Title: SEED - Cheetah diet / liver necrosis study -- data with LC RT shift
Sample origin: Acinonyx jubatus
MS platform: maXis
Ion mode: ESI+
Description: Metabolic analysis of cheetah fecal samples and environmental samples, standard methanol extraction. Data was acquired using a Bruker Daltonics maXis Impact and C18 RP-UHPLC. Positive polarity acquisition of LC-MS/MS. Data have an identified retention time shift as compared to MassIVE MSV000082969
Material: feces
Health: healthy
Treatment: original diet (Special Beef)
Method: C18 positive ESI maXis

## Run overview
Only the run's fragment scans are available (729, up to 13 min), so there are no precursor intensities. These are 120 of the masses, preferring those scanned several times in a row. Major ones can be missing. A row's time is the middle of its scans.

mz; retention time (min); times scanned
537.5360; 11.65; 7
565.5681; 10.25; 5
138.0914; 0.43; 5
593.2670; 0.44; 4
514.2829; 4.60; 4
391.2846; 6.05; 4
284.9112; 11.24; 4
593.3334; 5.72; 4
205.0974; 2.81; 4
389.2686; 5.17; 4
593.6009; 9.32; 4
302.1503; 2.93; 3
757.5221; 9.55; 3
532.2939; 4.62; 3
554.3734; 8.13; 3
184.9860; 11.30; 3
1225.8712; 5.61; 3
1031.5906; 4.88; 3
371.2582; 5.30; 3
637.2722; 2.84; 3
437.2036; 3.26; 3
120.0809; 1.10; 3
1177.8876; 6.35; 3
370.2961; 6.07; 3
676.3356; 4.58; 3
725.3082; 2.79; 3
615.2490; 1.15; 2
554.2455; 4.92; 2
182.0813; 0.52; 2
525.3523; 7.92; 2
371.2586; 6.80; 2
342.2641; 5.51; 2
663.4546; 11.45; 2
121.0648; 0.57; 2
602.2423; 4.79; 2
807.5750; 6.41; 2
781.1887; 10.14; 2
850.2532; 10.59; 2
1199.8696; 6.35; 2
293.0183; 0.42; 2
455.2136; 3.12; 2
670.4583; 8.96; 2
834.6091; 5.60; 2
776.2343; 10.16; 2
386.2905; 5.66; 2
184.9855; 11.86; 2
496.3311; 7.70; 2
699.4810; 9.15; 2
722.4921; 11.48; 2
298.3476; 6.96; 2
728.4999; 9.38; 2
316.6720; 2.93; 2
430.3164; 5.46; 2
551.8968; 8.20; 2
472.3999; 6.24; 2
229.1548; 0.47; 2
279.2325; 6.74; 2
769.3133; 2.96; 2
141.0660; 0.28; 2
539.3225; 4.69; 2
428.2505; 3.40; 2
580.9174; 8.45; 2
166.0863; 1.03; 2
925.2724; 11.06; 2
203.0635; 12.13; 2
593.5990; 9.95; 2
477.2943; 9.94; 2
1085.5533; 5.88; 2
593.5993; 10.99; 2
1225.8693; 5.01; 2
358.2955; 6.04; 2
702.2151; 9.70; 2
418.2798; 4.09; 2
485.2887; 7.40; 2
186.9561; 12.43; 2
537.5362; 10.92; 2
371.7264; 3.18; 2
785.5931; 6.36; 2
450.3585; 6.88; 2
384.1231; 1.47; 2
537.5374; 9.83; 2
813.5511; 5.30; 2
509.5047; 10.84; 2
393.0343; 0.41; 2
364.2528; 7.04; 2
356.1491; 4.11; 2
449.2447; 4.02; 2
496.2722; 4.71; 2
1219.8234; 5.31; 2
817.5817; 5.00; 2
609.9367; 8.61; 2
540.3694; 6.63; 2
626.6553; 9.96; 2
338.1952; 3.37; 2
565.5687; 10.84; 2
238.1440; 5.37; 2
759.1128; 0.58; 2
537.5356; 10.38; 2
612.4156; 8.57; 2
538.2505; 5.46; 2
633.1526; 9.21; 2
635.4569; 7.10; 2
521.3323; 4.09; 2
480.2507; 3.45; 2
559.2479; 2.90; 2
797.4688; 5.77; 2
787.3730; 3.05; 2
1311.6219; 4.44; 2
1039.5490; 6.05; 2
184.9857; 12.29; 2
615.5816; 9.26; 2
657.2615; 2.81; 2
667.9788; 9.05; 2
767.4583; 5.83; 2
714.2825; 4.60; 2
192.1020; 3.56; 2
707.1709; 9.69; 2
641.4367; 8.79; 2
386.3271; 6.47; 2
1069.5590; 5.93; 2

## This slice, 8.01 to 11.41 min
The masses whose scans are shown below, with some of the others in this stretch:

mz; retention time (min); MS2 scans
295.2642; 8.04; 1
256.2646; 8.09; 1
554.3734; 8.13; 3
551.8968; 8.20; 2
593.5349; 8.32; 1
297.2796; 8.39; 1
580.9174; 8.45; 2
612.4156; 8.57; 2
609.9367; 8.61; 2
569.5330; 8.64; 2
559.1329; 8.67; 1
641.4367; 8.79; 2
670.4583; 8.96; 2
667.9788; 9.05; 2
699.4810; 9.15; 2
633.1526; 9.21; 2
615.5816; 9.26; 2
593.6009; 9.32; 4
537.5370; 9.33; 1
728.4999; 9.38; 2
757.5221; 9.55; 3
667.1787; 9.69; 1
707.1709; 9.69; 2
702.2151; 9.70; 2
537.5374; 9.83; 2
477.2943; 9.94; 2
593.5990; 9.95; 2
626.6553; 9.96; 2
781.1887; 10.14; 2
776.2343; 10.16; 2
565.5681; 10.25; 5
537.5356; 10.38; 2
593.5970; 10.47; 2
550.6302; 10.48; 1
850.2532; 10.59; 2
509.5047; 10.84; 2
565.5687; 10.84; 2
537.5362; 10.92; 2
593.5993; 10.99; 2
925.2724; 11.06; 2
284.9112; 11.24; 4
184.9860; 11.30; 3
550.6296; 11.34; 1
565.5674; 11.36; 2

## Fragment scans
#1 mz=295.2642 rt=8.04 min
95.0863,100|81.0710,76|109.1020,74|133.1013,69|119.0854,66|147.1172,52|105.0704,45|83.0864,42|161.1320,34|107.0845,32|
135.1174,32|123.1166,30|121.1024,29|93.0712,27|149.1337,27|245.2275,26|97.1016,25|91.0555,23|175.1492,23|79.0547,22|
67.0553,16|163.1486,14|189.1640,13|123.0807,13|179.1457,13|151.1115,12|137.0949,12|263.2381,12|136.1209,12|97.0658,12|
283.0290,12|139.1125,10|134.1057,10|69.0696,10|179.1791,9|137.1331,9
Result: Ion C19H35O2+, likely [M+H]+ of C19H34O2; structure open. Estimated probability 0.83. Likely class: Fatty Acyls.
Assigned peaks:
m/z 263.2381 C18H31O+ (CH4O lost)
m/z 245.2275 C18H29+
m/z 179.1791 C13H23+
m/z 163.1486 C12H19+
m/z 161.1320 C12H17+
m/z 151.1115 C10H15O+
m/z 147.1172 C11H15+
m/z 139.1125 C9H15O+
m/z 137.1331 C10H17+
m/z 135.1174 C10H15+
m/z 133.1013 C10H13+
m/z 123.1166 C9H15+
m/z 123.0807 C8H11O+
m/z 119.0854 C9H11+
m/z 109.1020 C8H13+
m/z 105.0704 C8H9+
m/z 97.1016 C7H13+
m/z 97.0658 C6H9O+
m/z 95.0863 C7H11+
m/z 83.0864 C6H11+
m/z 79.0547 C6H7+
m/z 69.0696 C5H9+

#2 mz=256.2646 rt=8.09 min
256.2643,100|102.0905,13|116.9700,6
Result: Best ion formula, uncertain: C16H34NO+. A better scan would help confirm this. Estimated probability 0.77.
Assigned peaks:
m/z 256.2643 C16H34NO+ precursor
m/z 102.0905 C5H12NO+
Possible structures for C16H33NO [M+H]+ (probability):
Palmitamide, CCCCCCCCCCCCCCCC(N)=O 20%
other 80%

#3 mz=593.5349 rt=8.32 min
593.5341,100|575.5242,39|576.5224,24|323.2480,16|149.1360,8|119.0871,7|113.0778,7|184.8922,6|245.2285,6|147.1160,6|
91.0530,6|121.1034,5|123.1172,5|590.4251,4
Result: Mass differences fit H2O to 575.5242. Fragments with one fitting formula: 123.1172 C9H15+. Formula: undetermined. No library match.

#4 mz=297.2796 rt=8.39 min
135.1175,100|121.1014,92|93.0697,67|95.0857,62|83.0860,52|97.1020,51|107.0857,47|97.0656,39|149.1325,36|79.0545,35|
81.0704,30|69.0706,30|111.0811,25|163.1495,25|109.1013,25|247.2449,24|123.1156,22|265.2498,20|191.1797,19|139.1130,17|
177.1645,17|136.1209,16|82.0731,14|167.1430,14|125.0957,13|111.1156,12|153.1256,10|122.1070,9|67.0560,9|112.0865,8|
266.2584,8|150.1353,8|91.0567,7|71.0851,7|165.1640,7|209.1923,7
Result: Ion C19H37O2+, likely [M+H]+ of C19H36O2; structure open. Estimated probability 0.82. Likely class: Fatty Acyls.
Assigned peaks:
m/z 167.1430 C11H19O+
m/z 165.1640 C12H21+
m/z 149.1325 C11H17+
m/z 135.1175 C10H15+
m/z 125.0957 C8H13O+
m/z 121.1014 C9H13+
m/z 111.0811 C7H11O+
m/z 109.1013 C8H13+
m/z 107.0857 C8H11+
m/z 97.1020 C7H13+
m/z 97.0656 C6H9O+
m/z 95.0857 C7H11+
m/z 93.0697 C7H9+
m/z 83.0860 C6H11+
m/z 81.0704 C6H9+
m/z 79.0545 C6H7+
m/z 71.0851 C5H11+
m/z 69.0706 C5H9+

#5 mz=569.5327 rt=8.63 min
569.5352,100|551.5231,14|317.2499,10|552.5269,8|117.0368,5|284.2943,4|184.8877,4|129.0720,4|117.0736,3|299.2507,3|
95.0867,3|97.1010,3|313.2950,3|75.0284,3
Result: Mass differences fit H2O to 551.5231. Fragments with one fitting formula: 97.1010 C7H13+. Formula: undetermined. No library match.

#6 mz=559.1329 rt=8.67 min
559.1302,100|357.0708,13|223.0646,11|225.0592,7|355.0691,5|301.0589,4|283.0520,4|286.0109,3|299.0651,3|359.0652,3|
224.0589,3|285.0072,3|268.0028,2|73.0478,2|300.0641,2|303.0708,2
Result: Likely siloxane background ion. A better scan would help confirm this. Estimated probability 0.93.

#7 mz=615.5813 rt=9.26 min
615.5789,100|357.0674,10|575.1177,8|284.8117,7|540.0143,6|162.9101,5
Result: The ion is C38H76N2NaO2+. This ion alone may not settle the call.

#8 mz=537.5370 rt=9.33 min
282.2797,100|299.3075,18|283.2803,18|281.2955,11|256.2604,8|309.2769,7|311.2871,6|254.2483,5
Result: [M+H]+ of C34H68N2O2; a weak lead is N-[2-(hexadecanoylamino)ethyl]hexadecanamide, CCCCCCCCCCCCCCCC(=O)NCCNC(=O)CCCCCCCCCCCCCCC or something close to it. Estimated probability 0.67.
Assigned peaks:
m/z 299.3075 C18H39N2O+
m/z 282.2797 C18H36NO+
m/z 281.2955 C18H37N2+
m/z 254.2483 C16H32NO+

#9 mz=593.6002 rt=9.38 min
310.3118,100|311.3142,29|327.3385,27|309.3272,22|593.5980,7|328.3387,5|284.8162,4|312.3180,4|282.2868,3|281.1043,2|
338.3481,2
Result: Likely CCCCCCCCCCCCCCCCCC(=O)NCCNC(=O)CCCCCCCCCCCCCCCCC or a close isomer (C38H76N2O2, [M+H]+). Estimated probability 0.75. Likely class: Fatty Acyls.
Assigned peaks:
m/z 593.5980 C38H77N2O2+ precursor
m/z 327.3385 C20H43N2O+
m/z 310.3118 C20H40NO+
m/z 309.3272 C20H41N2+

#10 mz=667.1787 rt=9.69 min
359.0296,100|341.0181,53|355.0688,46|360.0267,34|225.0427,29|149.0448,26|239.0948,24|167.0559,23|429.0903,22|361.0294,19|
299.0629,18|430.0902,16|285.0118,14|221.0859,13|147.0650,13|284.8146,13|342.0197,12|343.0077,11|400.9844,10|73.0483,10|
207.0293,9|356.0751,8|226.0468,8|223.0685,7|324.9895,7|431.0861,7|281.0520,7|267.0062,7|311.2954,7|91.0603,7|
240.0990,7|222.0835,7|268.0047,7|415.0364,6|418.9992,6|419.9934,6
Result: Likely siloxane background ion. Estimated probability 0.95.

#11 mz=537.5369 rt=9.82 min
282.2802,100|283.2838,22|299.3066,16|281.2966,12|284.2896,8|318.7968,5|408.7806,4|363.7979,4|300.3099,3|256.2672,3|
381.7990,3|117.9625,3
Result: [M+H]+ of C34H68N2O2; a weak lead is N-[2-(hexadecanoylamino)ethyl]hexadecanamide, CCCCCCCCCCCCCCCC(=O)NCCNC(=O)CCCCCCCCCCCCCCC or something close to it. Estimated probability 0.59. Likely class: Fatty Acyls. A better scan would help confirm this.
Assigned peaks:
m/z 299.3066 C18H39N2O+
m/z 282.2802 C18H36NO+
m/z 281.2966 C18H37N2+

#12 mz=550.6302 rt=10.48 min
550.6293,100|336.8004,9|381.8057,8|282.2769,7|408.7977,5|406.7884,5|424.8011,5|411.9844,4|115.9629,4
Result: Likely inorganic or metal-containing ion. Estimated probability 0.65.

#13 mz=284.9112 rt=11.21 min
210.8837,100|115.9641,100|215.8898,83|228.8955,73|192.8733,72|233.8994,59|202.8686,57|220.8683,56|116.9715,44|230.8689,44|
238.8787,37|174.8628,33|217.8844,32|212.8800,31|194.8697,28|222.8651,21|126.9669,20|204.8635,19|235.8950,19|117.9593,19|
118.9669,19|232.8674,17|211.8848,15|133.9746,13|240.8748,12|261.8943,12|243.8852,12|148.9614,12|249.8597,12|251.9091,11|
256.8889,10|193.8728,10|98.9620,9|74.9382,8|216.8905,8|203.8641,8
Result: Likely inorganic or metal-containing ion. Estimated probability 0.80.

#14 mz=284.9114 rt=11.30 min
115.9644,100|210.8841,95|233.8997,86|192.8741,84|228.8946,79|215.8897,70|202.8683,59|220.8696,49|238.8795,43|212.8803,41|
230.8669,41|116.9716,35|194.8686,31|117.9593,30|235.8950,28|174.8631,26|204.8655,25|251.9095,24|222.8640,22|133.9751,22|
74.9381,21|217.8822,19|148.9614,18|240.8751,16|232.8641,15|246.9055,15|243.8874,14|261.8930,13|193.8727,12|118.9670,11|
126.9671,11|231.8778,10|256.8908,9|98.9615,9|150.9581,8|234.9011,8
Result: Likely inorganic or metal-containing ion. Estimated probability 0.80.

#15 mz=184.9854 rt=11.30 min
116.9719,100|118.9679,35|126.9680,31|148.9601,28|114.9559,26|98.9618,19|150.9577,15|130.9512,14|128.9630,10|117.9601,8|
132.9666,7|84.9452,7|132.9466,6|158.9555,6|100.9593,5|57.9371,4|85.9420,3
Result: Likely inorganic or metal-containing ion. Estimated probability 0.80.

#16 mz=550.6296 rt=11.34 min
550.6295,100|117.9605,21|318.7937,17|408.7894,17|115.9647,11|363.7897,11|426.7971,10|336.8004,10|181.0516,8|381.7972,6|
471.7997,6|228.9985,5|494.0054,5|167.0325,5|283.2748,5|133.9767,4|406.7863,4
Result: Likely inorganic or metal-containing ion. Estimated probability 0.80.

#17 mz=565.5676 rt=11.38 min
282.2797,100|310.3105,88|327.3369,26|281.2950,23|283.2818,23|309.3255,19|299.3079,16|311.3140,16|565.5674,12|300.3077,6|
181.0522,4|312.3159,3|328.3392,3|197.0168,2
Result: Likely N-[2-(hexadecanoylamino)ethyl]octadecanamide, CCCCCCCCCCCCCCCCCC(=O)NCCNC(=O)CCCCCCCCCCCCCCC or a close isomer (C36H72N2O2, [M+H]+). Estimated probability 0.73. Likely class: Fatty Acyls.
Assigned peaks:
m/z 565.5674 C36H73N2O2+ precursor
m/z 327.3369 C20H43N2O+
m/z 310.3105 C20H40NO+
m/z 309.3255 C20H41N2+
m/z 282.2797 C18H36NO+
m/z 281.2950 C18H37N2+

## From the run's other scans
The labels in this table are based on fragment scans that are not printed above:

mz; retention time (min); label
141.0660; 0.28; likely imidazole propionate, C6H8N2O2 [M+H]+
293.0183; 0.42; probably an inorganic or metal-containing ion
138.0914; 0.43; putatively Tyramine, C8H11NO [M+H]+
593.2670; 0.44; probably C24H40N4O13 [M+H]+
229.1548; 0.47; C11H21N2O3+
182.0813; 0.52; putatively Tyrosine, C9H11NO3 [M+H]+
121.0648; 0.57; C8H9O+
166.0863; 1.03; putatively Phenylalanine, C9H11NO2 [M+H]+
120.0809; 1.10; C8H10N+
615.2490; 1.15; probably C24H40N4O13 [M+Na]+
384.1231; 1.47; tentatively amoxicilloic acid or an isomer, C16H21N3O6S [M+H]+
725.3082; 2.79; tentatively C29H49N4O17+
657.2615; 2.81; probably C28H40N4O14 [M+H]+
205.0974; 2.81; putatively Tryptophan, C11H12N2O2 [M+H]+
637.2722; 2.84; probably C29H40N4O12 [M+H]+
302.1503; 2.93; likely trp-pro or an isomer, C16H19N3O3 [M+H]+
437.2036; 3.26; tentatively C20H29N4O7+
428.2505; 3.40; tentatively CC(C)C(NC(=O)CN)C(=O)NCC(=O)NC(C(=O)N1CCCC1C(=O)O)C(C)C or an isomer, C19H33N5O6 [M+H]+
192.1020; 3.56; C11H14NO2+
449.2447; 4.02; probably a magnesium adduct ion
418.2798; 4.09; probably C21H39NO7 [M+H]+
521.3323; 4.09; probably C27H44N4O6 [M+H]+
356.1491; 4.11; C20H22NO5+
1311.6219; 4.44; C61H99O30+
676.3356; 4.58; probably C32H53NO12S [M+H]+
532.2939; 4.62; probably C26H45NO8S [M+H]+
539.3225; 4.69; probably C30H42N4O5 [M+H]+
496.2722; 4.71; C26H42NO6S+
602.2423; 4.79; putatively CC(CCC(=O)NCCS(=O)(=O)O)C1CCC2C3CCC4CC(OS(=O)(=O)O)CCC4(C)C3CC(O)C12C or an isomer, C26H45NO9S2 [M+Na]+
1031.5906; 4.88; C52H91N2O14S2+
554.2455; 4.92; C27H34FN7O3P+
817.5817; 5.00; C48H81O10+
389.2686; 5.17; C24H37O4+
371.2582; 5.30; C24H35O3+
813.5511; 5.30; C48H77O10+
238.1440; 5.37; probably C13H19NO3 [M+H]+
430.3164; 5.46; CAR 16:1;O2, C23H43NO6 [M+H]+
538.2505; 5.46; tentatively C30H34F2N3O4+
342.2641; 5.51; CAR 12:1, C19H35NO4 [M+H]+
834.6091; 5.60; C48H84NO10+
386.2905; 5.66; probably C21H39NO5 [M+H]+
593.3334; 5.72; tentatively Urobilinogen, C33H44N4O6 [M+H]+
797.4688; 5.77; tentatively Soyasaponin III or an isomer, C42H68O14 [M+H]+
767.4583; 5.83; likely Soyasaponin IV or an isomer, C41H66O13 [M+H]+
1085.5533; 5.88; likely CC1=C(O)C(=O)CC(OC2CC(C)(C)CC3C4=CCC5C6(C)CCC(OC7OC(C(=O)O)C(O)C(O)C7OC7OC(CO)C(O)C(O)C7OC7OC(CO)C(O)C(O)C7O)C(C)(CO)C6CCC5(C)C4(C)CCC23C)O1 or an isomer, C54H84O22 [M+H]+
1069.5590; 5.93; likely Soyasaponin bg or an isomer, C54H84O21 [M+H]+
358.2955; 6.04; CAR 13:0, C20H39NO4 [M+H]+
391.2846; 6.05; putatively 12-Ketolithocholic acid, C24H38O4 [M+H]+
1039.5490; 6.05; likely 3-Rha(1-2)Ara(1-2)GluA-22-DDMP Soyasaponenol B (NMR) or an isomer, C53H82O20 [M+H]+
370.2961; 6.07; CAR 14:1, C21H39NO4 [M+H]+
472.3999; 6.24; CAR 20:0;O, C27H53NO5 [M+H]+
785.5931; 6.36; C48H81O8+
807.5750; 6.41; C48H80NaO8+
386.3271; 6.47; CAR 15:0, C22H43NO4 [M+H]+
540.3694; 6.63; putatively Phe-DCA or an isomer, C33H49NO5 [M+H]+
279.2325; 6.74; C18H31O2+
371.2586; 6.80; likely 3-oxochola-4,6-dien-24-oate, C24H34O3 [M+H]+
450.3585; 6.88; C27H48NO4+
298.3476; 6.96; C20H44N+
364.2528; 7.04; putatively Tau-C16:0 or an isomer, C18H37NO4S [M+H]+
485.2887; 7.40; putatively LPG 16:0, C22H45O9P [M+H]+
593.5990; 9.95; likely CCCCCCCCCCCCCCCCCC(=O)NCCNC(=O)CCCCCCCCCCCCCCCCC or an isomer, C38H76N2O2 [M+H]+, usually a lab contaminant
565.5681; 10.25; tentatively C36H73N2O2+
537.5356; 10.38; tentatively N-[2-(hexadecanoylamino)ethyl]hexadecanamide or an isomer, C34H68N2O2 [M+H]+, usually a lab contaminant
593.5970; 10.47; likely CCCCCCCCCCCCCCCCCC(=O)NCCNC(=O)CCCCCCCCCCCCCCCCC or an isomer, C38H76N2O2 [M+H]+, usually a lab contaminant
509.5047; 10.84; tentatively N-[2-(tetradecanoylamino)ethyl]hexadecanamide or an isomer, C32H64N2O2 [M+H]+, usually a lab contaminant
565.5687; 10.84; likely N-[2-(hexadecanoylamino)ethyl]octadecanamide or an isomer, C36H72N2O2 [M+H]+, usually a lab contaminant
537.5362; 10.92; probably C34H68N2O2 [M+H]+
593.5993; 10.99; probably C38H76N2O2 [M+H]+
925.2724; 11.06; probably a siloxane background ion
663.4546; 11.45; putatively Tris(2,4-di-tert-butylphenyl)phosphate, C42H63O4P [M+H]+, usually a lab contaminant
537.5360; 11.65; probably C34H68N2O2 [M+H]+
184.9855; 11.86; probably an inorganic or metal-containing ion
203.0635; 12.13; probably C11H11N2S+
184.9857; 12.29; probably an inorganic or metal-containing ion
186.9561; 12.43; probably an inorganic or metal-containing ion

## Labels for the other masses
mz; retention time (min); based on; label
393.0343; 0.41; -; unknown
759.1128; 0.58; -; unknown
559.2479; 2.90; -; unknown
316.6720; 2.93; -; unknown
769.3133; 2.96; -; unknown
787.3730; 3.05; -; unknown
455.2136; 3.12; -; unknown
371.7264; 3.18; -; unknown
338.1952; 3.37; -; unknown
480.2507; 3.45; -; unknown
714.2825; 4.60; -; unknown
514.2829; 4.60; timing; probably [M+H-H2O]+ of the molecule that gives 532.2939 (C26H45NO8S)
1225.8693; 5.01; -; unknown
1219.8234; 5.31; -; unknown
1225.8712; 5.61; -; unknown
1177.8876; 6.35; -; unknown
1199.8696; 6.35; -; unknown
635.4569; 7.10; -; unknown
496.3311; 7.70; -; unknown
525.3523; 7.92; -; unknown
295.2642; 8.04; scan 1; probably C19H34O2 [M+H]+
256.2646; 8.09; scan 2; tentatively C16H34NO+
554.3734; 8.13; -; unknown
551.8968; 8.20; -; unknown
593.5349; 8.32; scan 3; unknown
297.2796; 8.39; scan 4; probably C19H36O2 [M+H]+
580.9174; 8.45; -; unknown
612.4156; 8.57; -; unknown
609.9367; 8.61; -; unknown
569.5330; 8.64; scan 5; unknown
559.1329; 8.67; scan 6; probably a siloxane background ion
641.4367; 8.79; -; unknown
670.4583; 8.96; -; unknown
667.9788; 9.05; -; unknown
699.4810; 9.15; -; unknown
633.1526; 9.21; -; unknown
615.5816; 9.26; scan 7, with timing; probably [M+Na]+ of the molecule that gives 593.6009 (C38H76N2O2), usually a lab contaminant
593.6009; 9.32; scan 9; likely CCCCCCCCCCCCCCCCCC(=O)NCCNC(=O)CCCCCCCCCCCCCCCCC or an isomer, C38H76N2O2 [M+H]+, usually a lab contaminant
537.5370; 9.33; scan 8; tentatively N-[2-(hexadecanoylamino)ethyl]hexadecanamide or an isomer, C34H68N2O2 [M+H]+, usually a lab contaminant
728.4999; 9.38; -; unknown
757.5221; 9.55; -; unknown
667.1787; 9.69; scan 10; probably a siloxane background ion
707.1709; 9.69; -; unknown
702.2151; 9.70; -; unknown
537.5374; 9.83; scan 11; tentatively N-[2-(hexadecanoylamino)ethyl]hexadecanamide or an isomer, C34H68N2O2 [M+H]+, usually a lab contaminant
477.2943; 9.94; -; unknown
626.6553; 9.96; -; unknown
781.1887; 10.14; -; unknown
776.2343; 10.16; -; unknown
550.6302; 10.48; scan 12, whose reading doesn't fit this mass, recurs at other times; unknown (perhaps background, or a peak's tail)
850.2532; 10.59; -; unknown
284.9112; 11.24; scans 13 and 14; probably an inorganic or metal-containing ion
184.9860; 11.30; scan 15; probably an inorganic or metal-containing ion
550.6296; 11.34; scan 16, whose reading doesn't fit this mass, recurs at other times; unknown (perhaps background, or a peak's tail)
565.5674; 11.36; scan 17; likely N-[2-(hexadecanoylamino)ethyl]octadecanamide or an isomer, C36H72N2O2 [M+H]+, usually a lab contaminant
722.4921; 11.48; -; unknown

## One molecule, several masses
- At 4.62 min, 2 masses probably come from one molecule, C26H45NO8S: 532.2939 [M+H]+ and 514.2829 [M+H-H2O]+.
- At 9.32 min, 2 masses probably come from one molecule, likely CCCCCCCCCCCCCCCCCC(=O)NCCNC(=O)CCCCCCCCCCCCCCCCC or an isomer (C38H76N2O2), usually a lab contaminant: 593.6009 [M+H]+ and 615.5816 [M+Na]+.